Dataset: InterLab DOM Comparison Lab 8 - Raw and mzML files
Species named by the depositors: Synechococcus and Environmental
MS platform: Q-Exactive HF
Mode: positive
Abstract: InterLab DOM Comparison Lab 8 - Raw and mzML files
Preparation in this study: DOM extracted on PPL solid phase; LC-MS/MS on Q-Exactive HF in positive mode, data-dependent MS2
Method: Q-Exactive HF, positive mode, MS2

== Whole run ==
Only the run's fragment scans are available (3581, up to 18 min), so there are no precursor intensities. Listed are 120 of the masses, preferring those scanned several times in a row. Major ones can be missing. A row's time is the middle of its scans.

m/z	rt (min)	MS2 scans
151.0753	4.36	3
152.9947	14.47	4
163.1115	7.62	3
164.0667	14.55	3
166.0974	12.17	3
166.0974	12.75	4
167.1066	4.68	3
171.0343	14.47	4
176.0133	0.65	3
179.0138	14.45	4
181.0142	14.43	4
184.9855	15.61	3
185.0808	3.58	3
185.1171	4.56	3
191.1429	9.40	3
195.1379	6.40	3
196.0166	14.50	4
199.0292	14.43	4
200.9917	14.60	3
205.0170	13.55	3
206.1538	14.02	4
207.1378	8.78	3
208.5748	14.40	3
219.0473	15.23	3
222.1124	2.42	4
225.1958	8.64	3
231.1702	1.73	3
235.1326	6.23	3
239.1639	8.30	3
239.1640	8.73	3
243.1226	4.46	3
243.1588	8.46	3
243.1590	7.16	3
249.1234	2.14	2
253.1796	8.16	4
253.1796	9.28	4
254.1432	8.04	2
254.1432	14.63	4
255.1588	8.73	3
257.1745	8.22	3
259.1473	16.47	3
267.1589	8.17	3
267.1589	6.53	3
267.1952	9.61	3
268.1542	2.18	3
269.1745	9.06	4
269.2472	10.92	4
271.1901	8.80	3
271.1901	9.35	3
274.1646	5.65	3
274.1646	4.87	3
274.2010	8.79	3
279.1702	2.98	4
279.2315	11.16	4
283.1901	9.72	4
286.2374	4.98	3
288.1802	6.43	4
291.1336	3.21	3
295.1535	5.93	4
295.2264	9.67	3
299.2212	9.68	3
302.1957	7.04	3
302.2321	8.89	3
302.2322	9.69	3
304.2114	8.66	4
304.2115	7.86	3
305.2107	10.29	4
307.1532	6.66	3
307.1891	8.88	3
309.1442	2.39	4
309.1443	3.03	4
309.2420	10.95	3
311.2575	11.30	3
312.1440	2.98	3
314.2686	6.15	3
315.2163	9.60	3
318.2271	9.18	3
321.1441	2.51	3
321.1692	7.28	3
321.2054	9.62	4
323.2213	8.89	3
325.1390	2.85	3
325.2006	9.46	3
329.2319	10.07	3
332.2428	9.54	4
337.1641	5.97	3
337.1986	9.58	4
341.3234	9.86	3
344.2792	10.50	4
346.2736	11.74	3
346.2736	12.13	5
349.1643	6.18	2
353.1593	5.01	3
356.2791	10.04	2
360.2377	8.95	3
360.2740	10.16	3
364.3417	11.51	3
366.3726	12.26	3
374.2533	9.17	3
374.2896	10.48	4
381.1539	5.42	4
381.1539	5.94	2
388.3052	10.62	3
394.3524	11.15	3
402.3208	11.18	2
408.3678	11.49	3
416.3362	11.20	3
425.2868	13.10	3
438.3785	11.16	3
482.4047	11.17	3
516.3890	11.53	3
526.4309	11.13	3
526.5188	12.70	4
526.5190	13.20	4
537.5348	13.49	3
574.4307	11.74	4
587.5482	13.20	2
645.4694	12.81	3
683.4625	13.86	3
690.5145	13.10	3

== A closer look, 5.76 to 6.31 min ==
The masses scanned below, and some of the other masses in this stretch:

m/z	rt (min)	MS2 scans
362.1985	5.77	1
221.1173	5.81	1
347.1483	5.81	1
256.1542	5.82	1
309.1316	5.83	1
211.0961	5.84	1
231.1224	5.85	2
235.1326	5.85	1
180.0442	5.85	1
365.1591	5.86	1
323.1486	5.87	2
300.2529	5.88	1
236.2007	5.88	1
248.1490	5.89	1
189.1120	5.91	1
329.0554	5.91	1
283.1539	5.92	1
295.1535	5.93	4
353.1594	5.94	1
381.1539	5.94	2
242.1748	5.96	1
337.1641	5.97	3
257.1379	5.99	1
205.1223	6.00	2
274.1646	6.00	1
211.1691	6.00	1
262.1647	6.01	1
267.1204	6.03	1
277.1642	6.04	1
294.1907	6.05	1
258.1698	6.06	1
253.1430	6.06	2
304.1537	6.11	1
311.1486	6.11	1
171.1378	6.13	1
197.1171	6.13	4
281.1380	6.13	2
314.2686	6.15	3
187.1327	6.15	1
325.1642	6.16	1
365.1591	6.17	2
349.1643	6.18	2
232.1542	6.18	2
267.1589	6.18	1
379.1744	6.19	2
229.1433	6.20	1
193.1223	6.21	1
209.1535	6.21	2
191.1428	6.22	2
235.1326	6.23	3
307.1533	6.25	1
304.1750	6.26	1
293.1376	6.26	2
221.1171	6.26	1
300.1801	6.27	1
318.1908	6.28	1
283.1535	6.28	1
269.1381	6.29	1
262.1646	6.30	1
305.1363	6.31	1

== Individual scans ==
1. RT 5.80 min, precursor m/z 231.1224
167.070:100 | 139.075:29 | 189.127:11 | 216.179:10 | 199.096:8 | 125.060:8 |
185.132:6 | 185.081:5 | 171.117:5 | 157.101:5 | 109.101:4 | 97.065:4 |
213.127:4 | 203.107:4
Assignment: Ion C11H19O5+, likely [M+H]+ of C11H18O5; structure open.
Peaks: m/z 199.096 C10H15O4+ (CH4O lost); m/z 185.081 C9H13O4+ (C2H6O lost); m/z 167.070 C9H11O3+; m/z 139.075 C8H11O2+ (C3H8O3 lost); m/z 125.060 C7H9O2+; m/z 109.101 C8H13+; m/z 97.065 C6H9O+

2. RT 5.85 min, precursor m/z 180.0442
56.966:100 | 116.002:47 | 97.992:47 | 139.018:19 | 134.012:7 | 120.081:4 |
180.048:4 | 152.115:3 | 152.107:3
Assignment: Probably not a sample metabolite as such: calcium adduct ion, CaC6H10N3O+.

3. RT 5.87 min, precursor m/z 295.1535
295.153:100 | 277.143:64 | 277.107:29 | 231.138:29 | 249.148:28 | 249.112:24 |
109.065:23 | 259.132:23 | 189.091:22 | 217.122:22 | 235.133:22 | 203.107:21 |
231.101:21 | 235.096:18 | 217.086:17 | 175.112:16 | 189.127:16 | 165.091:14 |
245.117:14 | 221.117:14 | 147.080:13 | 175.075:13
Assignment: Ion C16H23O5+, likely [M+H]+ of C16H22O5; structure open.
Peaks: m/z 295.153 C16H23O5+ precursor; m/z 277.143 C16H21O4+ (H2O lost); m/z 249.148 C15H21O3+ (CH2O2 lost); m/z 249.112 C14H17O4+ (C2H6O lost); m/z 245.117 C15H17O3+; m/z 235.133 C14H19O3+ (C2H4O2 lost); m/z 235.096 C13H15O4+ (C3H8O lost); m/z 231.138 C15H19O2+ (CH2O2 + H2O lost); m/z 231.101 C14H15O3+; m/z 221.117 C13H17O3+ (C3H6O2 lost); m/z 217.122 C14H17O2+ (C2H6O3 lost); m/z 217.086 C13H13O3+; m/z 203.107 C13H15O2+ (C3H8O3 lost); m/z 189.127 C13H17O+; m/z 189.091 C12H13O2+; m/z 175.112 C12H15O+; m/z 175.075 C11H11O2+; m/z 165.091 C10H13O2+; m/z 147.080 C10H11O+; m/z 109.065 C7H9O+

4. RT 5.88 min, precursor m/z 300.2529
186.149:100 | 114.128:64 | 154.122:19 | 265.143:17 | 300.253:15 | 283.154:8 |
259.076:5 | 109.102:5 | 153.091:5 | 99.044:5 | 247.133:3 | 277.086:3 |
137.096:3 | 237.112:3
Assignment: Ion formula probably C17H34NO3+.
Peaks: m/z 300.253 C17H34NO3+ precursor; m/z 186.149 C10H20NO2+; m/z 154.122 C9H16NO+; m/z 153.091 C9H13O2+; m/z 114.128 C7H16N+; m/z 109.102 C8H13+; m/z 99.044 C5H7O2+

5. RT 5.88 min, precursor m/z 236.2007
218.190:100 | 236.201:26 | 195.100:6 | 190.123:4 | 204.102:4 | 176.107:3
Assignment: Candidate ion formulas, none certain: C15H26NO+ 0.96. The first would be C15H25NO as [M+H]+. Losses from the precursor: H2O to 218.190.

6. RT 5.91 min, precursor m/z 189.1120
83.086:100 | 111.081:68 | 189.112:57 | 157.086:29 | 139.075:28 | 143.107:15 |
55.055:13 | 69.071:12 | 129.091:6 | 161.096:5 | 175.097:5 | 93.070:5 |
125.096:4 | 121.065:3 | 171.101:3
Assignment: [M+H]+ of C9H16O4; best candidate, uncertain: Suberic acid monomethyl ester, COC(=O)CCCCCCC(=O)O.
Structure candidates for C9H16O4 [M+H]+, most likely first: Suberic acid monomethyl ester, COC(=O)CCCCCCC(=O)O: 0.57; Azelaic acid, O=C(O)CCCCCCCC(=O)O: 0.10; none of these: 0.33
Peaks: m/z 189.112 C9H17O4+ precursor; m/z 175.097 C8H15O4+ (CH2 lost); m/z 157.086 C8H13O3+ (CH4O lost); m/z 143.107 C8H15O2+ (CH2O2 lost); m/z 139.075 C8H11O2+; m/z 129.091 C7H13O2+ (C2H4O2 lost); m/z 111.081 C7H11O+ (C2H6O3 lost); m/z 93.070 C7H9+; m/z 83.086 C6H11+; m/z 69.071 C5H9+; m/z 55.055 C4H7+

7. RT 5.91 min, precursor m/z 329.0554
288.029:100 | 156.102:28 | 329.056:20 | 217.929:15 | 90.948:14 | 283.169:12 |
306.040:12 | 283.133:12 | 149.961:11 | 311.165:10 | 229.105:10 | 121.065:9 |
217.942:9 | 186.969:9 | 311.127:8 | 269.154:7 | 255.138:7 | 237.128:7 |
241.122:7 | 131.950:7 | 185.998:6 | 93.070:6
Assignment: Reads as inorganic or metal-containing ion. This scan alone may not settle the call.

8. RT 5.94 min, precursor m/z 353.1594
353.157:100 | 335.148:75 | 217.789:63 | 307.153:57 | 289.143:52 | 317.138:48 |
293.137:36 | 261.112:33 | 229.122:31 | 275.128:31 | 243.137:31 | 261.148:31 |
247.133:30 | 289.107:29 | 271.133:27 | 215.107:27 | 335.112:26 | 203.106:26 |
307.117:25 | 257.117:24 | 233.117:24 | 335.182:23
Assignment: Losses from the precursor: 2 H2O to 317.138, C2H6O to 307.117, CH2O2 + H2O to 289.143.

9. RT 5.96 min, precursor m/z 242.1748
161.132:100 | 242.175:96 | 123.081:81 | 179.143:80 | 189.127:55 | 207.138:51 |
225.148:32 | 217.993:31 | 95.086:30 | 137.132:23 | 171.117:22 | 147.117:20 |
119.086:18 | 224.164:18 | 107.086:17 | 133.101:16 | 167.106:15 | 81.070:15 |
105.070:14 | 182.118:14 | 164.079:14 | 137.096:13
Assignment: Composition C13H24NO3+; not identified further.
Peaks: m/z 242.175 C13H24NO3+ precursor; m/z 225.148 C13H21O3+ (NH3 lost); m/z 224.164 C13H22NO2+ (H2O lost); m/z 207.138 C13H19O2+ (H2O + NH3 lost); m/z 189.127 C13H17O+ (2 H2O + NH3 lost); m/z 182.118 C10H16NO2+ (C3H8O lost); m/z 179.143 C12H19O+ (CH5NO2 lost); m/z 171.117 C13H15+; m/z 167.106 C10H15O2+ (C3H9NO lost); m/z 161.132 C12H17+; m/z 147.117 C11H15+; m/z 137.132 C10H17+; m/z 137.096 C9H13O+; m/z 133.101 C10H13+; m/z 123.081 C8H11O+; m/z 119.086 C9H11+; m/z 107.086 C8H11+; m/z 105.070 C8H9+; m/z 95.086 C7H11+; m/z 81.070 C6H9+

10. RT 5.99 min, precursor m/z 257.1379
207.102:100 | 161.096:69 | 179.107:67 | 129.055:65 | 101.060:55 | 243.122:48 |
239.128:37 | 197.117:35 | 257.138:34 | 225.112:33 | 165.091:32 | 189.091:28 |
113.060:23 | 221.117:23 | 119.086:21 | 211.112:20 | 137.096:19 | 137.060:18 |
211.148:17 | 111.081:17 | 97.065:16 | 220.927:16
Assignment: Composition C13H21O5+; not identified further.
Peaks: m/z 257.138 C13H21O5+ precursor; m/z 243.122 C12H19O5+ (CH2 lost); m/z 239.128 C13H19O4+ (H2O lost); m/z 225.112 C12H17O4+ (CH4O lost); m/z 221.117 C13H17O3+ (2 H2O lost); m/z 207.102 C12H15O3+; m/z 197.117 C11H17O3+ (C2H4O2 lost); m/z 189.091 C12H13O2+; m/z 179.107 C11H15O2+ (C2H6O3 lost); m/z 165.091 C10H13O2+ (C3H8O3 lost); m/z 161.096 C11H13O+; m/z 137.096 C9H13O+; m/z 137.060 C8H9O2+; m/z 129.055 C6H9O3+; m/z 119.086 C9H11+; m/z 113.060 C6H9O2+; m/z 111.081 C7H11O+; m/z 101.060 C5H9O2+; m/z 97.065 C6H9O+

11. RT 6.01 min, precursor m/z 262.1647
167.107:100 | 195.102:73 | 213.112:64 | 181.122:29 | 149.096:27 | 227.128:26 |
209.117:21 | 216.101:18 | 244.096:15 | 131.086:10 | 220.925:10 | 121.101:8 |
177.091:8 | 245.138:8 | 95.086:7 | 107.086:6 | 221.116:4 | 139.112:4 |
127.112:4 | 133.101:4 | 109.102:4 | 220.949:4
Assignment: Ion C12H24NO5+, likely [M+NH4]+ of C12H20O5; structure open.
Peaks: m/z 245.138 C12H21O5+ (NH3 lost); m/z 227.128 C12H19O4+ (H2O + NH3 lost); m/z 213.112 C11H17O4+; m/z 209.117 C12H17O3+ (2 H2O + NH3 lost); m/z 195.102 C11H15O3+; m/z 181.122 C11H17O2+; m/z 177.091 C11H13O2+; m/z 167.107 C10H15O2+; m/z 149.096 C10H13O+; m/z 139.112 C9H15O+; m/z 133.101 C10H13+; m/z 131.086 C10H11+; m/z 127.112 C8H15O+; m/z 121.101 C9H13+; m/z 107.086 C8H11+; m/z 95.086 C7H11+

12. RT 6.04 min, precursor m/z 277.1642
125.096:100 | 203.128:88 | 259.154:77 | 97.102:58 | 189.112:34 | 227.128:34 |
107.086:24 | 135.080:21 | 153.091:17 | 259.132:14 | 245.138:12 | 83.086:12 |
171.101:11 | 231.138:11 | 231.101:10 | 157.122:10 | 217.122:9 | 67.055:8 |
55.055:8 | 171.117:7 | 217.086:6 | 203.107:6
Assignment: Ion C13H25O6+, likely [M+H]+ of C13H24O6; structure open.
Structure candidates for C13H24O6 [M+H]+, most likely first: 9-O-(2,3-dihydroxypropyl) 1-O-methyl nonanedioate, COC(=O)CCCCCCCC(=O)OCC(O)CO (in silico): 0.07; none of these: 0.93
Peaks: m/z 259.154 C13H23O5+ (H2O lost); m/z 245.138 C12H21O5+ (CH4O lost); m/z 227.128 C12H19O4+; m/z 203.128 C10H19O4+ (C3H6O2 lost); m/z 189.112 C9H17O4+ (C4H8O2 lost); m/z 171.101 C9H15O3+; m/z 157.122 C9H17O2+; m/z 135.080 C9H11O+; m/z 125.096 C8H13O+; m/z 107.086 C8H11+; m/z 97.102 C7H13+; m/z 83.086 C6H11+; m/z 67.055 C5H7+; m/z 55.055 C4H7+

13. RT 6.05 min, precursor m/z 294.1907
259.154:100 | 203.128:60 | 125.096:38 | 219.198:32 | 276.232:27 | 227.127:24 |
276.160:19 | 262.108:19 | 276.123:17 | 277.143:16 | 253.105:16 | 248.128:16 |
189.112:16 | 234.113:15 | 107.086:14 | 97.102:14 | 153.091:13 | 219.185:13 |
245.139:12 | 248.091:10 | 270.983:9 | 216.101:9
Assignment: Comes out with scan 12, and together they fit one molecule, C13H24O6, as [M+H]+ there and [M+NH4]+ here. So this ion is probably C13H28NO6+.
Peaks: m/z 259.154 C13H23O5+ (H2O + NH3 lost); m/z 245.139 C12H21O5+; m/z 227.127 C12H19O4+; m/z 203.128 C10H19O4+ (C3H9NO2 lost); m/z 189.112 C9H17O4+; m/z 153.091 C9H13O2+; m/z 125.096 C8H13O+; m/z 107.086 C8H11+; m/z 97.102 C7H13+

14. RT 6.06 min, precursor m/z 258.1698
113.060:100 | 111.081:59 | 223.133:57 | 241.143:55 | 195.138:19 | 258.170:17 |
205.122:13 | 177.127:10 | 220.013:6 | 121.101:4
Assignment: Composition C13H24NO4+; not identified further. Likely class: Lactones.
Peaks: m/z 258.170 C13H24NO4+ precursor; m/z 241.143 C13H21O4+ (NH3 lost); m/z 223.133 C13H19O3+ (H2O + NH3 lost); m/z 205.122 C13H17O2+ (2 H2O + NH3 lost); m/z 195.138 C12H19O2+ (CH5NO2 lost); m/z 177.127 C12H17O+; m/z 113.060 C6H9O2+; m/z 111.081 C7H11O+

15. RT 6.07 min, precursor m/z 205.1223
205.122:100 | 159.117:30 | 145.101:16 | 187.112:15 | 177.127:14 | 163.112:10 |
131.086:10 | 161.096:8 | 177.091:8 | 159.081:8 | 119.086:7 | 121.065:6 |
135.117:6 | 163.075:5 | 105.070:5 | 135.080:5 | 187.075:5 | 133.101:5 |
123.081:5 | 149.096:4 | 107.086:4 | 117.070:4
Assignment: Composition C13H17O2+; not identified further.
Peaks: m/z 205.122 C13H17O2+ precursor; m/z 187.112 C13H15O+ (H2O lost); m/z 177.127 C12H17O+ (CO lost); m/z 177.091 C11H13O2+ (C2H4 lost); m/z 163.112 C11H15O+ (C2H2O lost); m/z 163.075 C10H11O2+ (C3H6 lost); m/z 161.096 C11H13O+ (C2H4O lost); m/z 159.117 C12H15+ (CH2O2 lost); m/z 159.081 C11H11O+ (C2H6O lost); m/z 149.096 C10H13O+ (C3H4O lost); m/z 145.101 C11H13+ (C2H4O2 lost); m/z 135.117 C10H15+ (C3H2O2 lost); m/z 135.080 C9H11O+ (C4H6O lost); m/z 133.101 C10H13+ (C3H4O2 lost); m/z 131.086 C10H11+ (C3H6O2 lost); m/z 123.081 C8H11O+ (C5H6O lost); m/z 121.065 C8H9O+ (C5H8O lost); m/z 119.086 C9H11+ (C4H6O2 lost); m/z 117.070 C9H9+ (C4H8O2 lost); m/z 107.086 C8H11+ (C5H6O2 lost); m/z 105.070 C8H9+

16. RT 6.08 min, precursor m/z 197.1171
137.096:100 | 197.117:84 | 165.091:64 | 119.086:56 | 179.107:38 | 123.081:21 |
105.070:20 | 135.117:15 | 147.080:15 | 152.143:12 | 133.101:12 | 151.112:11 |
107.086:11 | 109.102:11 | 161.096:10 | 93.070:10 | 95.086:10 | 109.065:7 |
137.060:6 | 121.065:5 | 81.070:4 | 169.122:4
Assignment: Composition C11H17O3+; not identified further.
Peaks: m/z 197.117 C11H17O3+ precursor; m/z 179.107 C11H15O2+ (H2O lost); m/z 169.122 C10H17O2+ (CO lost); m/z 165.091 C10H13O2+ (CH4O lost); m/z 161.096 C11H13O+ (2 H2O lost); m/z 151.112 C10H15O+ (CH2O2 lost); m/z 147.080 C10H11O+; m/z 137.096 C9H13O+ (C2H4O2 lost); m/z 137.060 C8H9O2+ (C3H8O lost); m/z 135.117 C10H15+ (CH2O3 lost); m/z 133.101 C10H13+ (CH2O2 + H2O lost); m/z 123.081 C8H11O+ (C3H6O2 lost); m/z 121.065 C8H9O+ (C3H8O2 lost); m/z 119.086 C9H11+ (C2H6O3 lost); m/z 109.102 C8H13+ (C3H4O3 lost); m/z 109.065 C7H9O+ (C4H8O2 lost); m/z 107.086 C8H11+ (C3H6O3 lost); m/z 105.070 C8H9+ (C3H8O3 lost); m/z 95.086 C7H11+; m/z 93.070 C7H9+; m/z 81.070 C6H9+

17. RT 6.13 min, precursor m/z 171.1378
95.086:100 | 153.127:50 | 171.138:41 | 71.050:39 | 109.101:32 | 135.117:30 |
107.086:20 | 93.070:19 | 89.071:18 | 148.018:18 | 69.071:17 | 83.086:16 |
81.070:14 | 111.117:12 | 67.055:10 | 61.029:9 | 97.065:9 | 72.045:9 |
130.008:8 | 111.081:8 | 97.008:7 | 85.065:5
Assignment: Ion C10H19O2+, likely [M+H]+ of C10H18O2; structure open.
Peaks: m/z 171.138 C10H19O2+ precursor; m/z 153.127 C10H17O+ (H2O lost); m/z 135.117 C10H15+ (2 H2O lost); m/z 111.117 C8H15+ (C2H4O2 lost); m/z 111.081 C7H11O+ (C3H8O lost); m/z 109.101 C8H13+ (C2H6O2 lost); m/z 107.086 C8H11+; m/z 97.065 C6H9O+ (C4H10O lost); m/z 95.086 C7H11+ (C3H8O2 lost); m/z 93.070 C7H9+; m/z 85.065 C5H9O+ (C5H10O lost); m/z 83.086 C6H11+ (C4H8O2 lost); m/z 81.070 C6H9+ (C4H10O2 lost); m/z 71.050 C4H7O+; m/z 69.071 C5H9+; m/z 67.055 C5H7+; m/z 61.029 C2H5O2+

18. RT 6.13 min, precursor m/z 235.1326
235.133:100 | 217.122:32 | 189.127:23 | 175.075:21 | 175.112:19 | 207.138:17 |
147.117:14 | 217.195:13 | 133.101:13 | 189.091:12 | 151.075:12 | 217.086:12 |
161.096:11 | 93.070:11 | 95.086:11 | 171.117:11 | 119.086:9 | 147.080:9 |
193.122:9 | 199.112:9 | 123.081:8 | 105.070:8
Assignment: Composition C14H19O3+; not identified further.
Peaks: m/z 235.133 C14H19O3+ precursor; m/z 217.122 C14H17O2+ (H2O lost); m/z 207.138 C13H19O2+ (CO lost); m/z 199.112 C14H15O+ (2 H2O lost); m/z 193.122 C12H17O2+ (C2H2O lost); m/z 189.127 C13H17O+ (CH2O2 lost); m/z 189.091 C12H13O2+ (C2H6O lost); m/z 175.112 C12H15O+ (C2H4O2 lost); m/z 175.075 C11H11O2+ (C3H8O lost); m/z 171.117 C13H15+ (CH2O2 + H2O lost); m/z 161.096 C11H13O+ (C3H6O2 lost); m/z 151.075 C9H11O2+ (C5H8O lost); m/z 147.117 C11H15+ (C3H4O3 lost); m/z 147.080 C10H11O+ (C4H8O2 lost); m/z 133.101 C10H13+; m/z 123.081 C8H11O+; m/z 119.086 C9H11+; m/z 105.070 C8H9+; m/z 95.086 C7H11+; m/z 93.070 C7H9+

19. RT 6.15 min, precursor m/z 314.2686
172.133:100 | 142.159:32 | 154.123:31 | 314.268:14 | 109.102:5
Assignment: Composition C18H36NO3+; not identified further.
Peaks: m/z 314.268 C18H36NO3+ precursor; m/z 172.133 C9H18NO2+; m/z 154.123 C9H16NO+; m/z 142.159 C9H20N+; m/z 109.102 C8H13+

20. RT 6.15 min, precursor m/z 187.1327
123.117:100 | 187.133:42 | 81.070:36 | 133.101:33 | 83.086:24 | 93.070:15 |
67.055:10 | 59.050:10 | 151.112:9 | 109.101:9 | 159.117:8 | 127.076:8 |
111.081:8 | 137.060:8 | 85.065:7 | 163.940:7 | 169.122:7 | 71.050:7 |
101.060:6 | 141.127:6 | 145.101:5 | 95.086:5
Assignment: Ion C10H19O3+, likely [M+H]+ of C10H18O3; structure open.
Peaks: m/z 187.133 C10H19O3+ precursor; m/z 169.122 C10H17O2+ (H2O lost); m/z 151.112 C10H15O+ (2 H2O lost); m/z 141.127 C9H17O+ (CH2O2 lost); m/z 133.101 C10H13+ (3 H2O lost); m/z 127.076 C7H11O2+ (C3H8O lost); m/z 123.117 C9H15+ (CH2O2 + H2O lost); m/z 111.081 C7H11O+ (C3H8O2 lost); m/z 109.101 C8H13+ (C2H6O3 lost); m/z 101.060 C5H9O2+ (C5H10O lost); m/z 95.086 C7H11+ (C3H8O3 lost); m/z 93.070 C7H9+; m/z 85.065 C5H9O+; m/z 83.086 C6H11+; m/z 81.070 C6H9+; m/z 71.050 C4H7O+; m/z 67.055 C5H7+; m/z 59.050 C3H7O+

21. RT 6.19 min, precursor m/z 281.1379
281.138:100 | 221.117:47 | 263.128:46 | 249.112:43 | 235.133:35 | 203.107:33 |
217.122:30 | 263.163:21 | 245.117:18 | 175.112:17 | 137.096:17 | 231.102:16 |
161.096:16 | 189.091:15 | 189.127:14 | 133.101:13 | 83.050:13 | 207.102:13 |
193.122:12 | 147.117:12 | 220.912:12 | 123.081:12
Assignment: Composition C15H21O5+; not identified further.
Peaks: m/z 281.138 C15H21O5+ precursor; m/z 263.128 C15H19O4+ (H2O lost); m/z 249.112 C14H17O4+ (CH4O lost); m/z 245.117 C15H17O3+ (2 H2O lost); m/z 235.133 C14H19O3+ (CH2O2 lost); m/z 231.102 C14H15O3+; m/z 221.117 C13H17O3+ (C2H4O2 lost); m/z 217.122 C14H17O2+ (CH2O2 + H2O lost); m/z 207.102 C12H15O3+ (C3H6O2 lost); m/z 203.107 C13H15O2+ (C2H6O3 lost); m/z 193.122 C12H17O2+ (C3H4O3 lost); m/z 189.127 C13H17O+ (C2H4O4 lost); m/z 189.091 C12H13O2+ (C3H8O3 lost); m/z 175.112 C12H15O+; m/z 161.096 C11H13O+; m/z 147.117 C11H15+; m/z 137.096 C9H13O+; m/z 133.101 C10H13+; m/z 123.081 C8H11O+; m/z 83.050 C5H7O+

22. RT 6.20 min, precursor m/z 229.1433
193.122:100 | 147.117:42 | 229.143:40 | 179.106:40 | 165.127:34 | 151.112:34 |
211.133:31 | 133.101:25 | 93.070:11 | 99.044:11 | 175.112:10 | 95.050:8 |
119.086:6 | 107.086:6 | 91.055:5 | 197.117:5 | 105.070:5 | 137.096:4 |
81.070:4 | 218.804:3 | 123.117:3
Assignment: Composition C12H21O4+; not identified further.
Peaks: m/z 229.143 C12H21O4+ precursor; m/z 211.133 C12H19O3+ (H2O lost); m/z 197.117 C11H17O3+ (CH4O lost); m/z 193.122 C12H17O2+ (2 H2O lost); m/z 179.106 C11H15O2+; m/z 175.112 C12H15O+ (3 H2O lost); m/z 165.127 C11H17O+ (CH2O2 + H2O lost); m/z 151.112 C10H15O+ (C2H6O3 lost); m/z 147.117 C11H15+; m/z 137.096 C9H13O+ (C3H8O3 lost); m/z 133.101 C10H13+; m/z 119.086 C9H11+; m/z 107.086 C8H11+; m/z 105.070 C8H9+; m/z 99.044 C5H7O2+; m/z 95.050 C6H7O+; m/z 93.070 C7H9+; m/z 91.055 C7H7+

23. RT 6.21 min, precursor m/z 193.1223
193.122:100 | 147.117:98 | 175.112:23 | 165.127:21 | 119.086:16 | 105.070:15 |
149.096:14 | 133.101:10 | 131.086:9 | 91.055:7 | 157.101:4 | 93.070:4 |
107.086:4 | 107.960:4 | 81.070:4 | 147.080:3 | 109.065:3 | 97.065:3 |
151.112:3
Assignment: Composition C12H17O2+; not identified further. Possibly formed in the source.
Peaks: m/z 193.122 C12H17O2+ precursor; m/z 175.112 C12H15O+ (H2O lost); m/z 165.127 C11H17O+ (CO lost); m/z 157.101 C12H13+ (2 H2O lost); m/z 149.096 C10H13O+ (C2H4O lost); m/z 147.117 C11H15+ (CH2O2 lost); m/z 133.101 C10H13+ (C2H4O2 lost); m/z 131.086 C10H11+ (C2H6O2 lost); m/z 119.086 C9H11+ (C3H6O2 lost); m/z 105.070 C8H9+ (C4H8O2 lost); m/z 91.055 C7H7+

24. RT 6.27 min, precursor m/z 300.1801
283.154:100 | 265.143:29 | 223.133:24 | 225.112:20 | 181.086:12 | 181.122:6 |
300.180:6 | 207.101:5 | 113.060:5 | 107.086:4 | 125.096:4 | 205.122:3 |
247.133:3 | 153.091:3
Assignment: Ion C15H26NO5+, likely [M+NH4]+ of C15H22O5; structure open.
Peaks: m/z 300.180 C15H26NO5+ precursor; m/z 283.154 C15H23O5+ (NH3 lost); m/z 265.143 C15H21O4+ (H2O + NH3 lost); m/z 225.112 C12H17O4+ (C3H9NO lost); m/z 223.133 C13H19O3+ (C2H7NO2 lost); m/z 207.101 C12H15O3+; m/z 181.122 C11H17O2+; m/z 181.086 C10H13O3+; m/z 113.060 C6H9O2+; m/z 107.086 C8H11+

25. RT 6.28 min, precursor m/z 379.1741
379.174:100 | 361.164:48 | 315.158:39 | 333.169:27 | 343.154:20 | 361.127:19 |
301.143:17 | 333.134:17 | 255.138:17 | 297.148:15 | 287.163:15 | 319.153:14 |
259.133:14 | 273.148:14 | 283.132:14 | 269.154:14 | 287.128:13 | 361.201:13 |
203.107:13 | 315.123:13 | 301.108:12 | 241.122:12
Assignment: Ion C20H27O7+, likely [M+H]+ of C20H26O7; structure open.
Peaks: m/z 379.174 C20H27O7+ precursor; m/z 361.164 C20H25O6+ (H2O lost); m/z 343.154 C20H23O5+ (2 H2O lost); m/z 333.134 C18H21O6+ (C2H6O lost); m/z 315.123 C18H19O5+; m/z 301.143 C18H21O4+ (C2H6O3 lost); m/z 301.108 C17H17O5+; m/z 297.148 C19H21O3+; m/z 287.128 C17H19O4+ (C3H8O3 lost); m/z 273.148 C17H21O3+; m/z 269.154 C18H21O2+; m/z 259.133 C16H19O3+; m/z 255.138 C17H19O2+; m/z 241.122 C16H17O2+; m/z 203.107 C13H15O2+

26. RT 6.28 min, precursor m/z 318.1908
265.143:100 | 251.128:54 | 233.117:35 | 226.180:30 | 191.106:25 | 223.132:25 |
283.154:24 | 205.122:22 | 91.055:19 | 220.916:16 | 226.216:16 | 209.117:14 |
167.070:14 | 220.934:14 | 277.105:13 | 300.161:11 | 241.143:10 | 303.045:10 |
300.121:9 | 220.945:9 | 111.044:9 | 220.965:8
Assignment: Composition C15H28NO6+; not identified further.
Peaks: m/z 283.154 C15H23O5+ (H2O + NH3 lost); m/z 265.143 C15H21O4+ (2 H2O + NH3 lost); m/z 251.128 C14H19O4+; m/z 241.143 C13H21O4+ (C2H7NO2 lost); m/z 233.117 C14H17O3+; m/z 226.180 C13H24NO2+ (C2H4O4 lost); m/z 209.117 C12H17O3+; m/z 205.122 C13H17O2+; m/z 191.106 C12H15O2+; m/z 167.070 C9H11O3+; m/z 111.044 C6H7O2+; m/z 91.055 C7H7+

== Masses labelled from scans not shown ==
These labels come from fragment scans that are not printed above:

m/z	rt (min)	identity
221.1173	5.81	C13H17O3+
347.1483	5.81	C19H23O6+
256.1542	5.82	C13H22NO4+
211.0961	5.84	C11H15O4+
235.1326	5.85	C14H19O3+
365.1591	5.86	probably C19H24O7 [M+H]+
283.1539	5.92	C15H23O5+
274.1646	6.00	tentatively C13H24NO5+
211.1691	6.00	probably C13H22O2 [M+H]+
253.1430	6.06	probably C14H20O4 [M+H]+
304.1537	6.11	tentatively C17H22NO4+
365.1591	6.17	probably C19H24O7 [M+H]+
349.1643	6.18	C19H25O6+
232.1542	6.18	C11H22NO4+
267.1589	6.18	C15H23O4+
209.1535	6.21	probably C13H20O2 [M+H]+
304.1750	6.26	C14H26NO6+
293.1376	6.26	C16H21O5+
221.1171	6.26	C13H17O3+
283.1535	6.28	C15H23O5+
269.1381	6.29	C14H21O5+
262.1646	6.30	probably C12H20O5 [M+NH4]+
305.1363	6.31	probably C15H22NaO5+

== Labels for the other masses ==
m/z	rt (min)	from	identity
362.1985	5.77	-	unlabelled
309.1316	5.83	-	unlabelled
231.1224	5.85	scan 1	probably C11H18O5 [M+H]+
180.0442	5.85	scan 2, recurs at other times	probably a calcium adduct ion (perhaps background, or a peak's tail)
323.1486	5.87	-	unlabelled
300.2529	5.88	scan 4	tentatively C17H34NO3+
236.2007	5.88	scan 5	unlabelled
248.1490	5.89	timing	probably [M+NH4]+ of the molecule that gives 231.1224 (C11H18O5)
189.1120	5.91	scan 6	tentatively Suberic acid monomethyl ester, C9H16O4 [M+H]+
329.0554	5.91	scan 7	probably an inorganic or metal-containing ion
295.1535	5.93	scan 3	probably C16H22O5 [M+H]+
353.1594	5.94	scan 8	unlabelled
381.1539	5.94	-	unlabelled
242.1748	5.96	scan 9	C13H24NO3+
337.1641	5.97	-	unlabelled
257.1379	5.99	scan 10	C13H21O5+
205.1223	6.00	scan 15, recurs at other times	C13H17O2+ (perhaps background, or a peak's tail)
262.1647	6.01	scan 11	probably C12H20O5 [M+NH4]+
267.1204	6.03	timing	probably [M+Na]+ of the molecule that gives 262.1647 (C12H20O5)
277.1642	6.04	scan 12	probably C13H24O6 [M+H]+
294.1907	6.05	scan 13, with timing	probably [M+NH4]+ of the molecule that gives 277.1642 (C13H24O6)
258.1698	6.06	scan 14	C13H24NO4+
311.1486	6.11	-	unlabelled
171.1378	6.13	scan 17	probably C10H18O2 [M+H]+
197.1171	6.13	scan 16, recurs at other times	C11H17O3+ (perhaps background, or a peak's tail)
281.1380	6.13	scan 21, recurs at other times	C15H21O5+ (perhaps background, or a peak's tail)
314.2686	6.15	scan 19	C18H36NO3+
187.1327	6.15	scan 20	probably C10H18O3 [M+H]+
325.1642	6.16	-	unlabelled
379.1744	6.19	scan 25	probably C20H26O7 [M+H]+
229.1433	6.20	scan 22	C12H21O4+
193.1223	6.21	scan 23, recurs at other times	C12H17O2+ (perhaps background, or a peak's tail)
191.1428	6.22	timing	probably [M+H-H2O]+ of the molecule that gives 209.1535 (C13H20O2)
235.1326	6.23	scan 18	C14H19O3+
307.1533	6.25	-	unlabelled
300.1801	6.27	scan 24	probably C15H22O5 [M+NH4]+
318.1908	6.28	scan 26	C15H28NO6+

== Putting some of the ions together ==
- At 5.85 min, 2 masses probably come from one molecule, C11H18O5: 231.1224 [M+H]+ and 248.1490 [M+NH4]+.
- At 6.01 min, 2 masses probably come from one molecule, C12H20O5: 262.1647 [M+NH4]+ and 267.1204 [M+Na]+.
- At 6.04 min, 2 masses probably come from one molecule, C13H24O6: 277.1642 [M+H]+ and 294.1907 [M+NH4]+.
- At 6.21 min, 2 masses probably come from one molecule, C13H20O2: 209.1535 [M+H]+ and 191.1428 [M+H-H2O]+.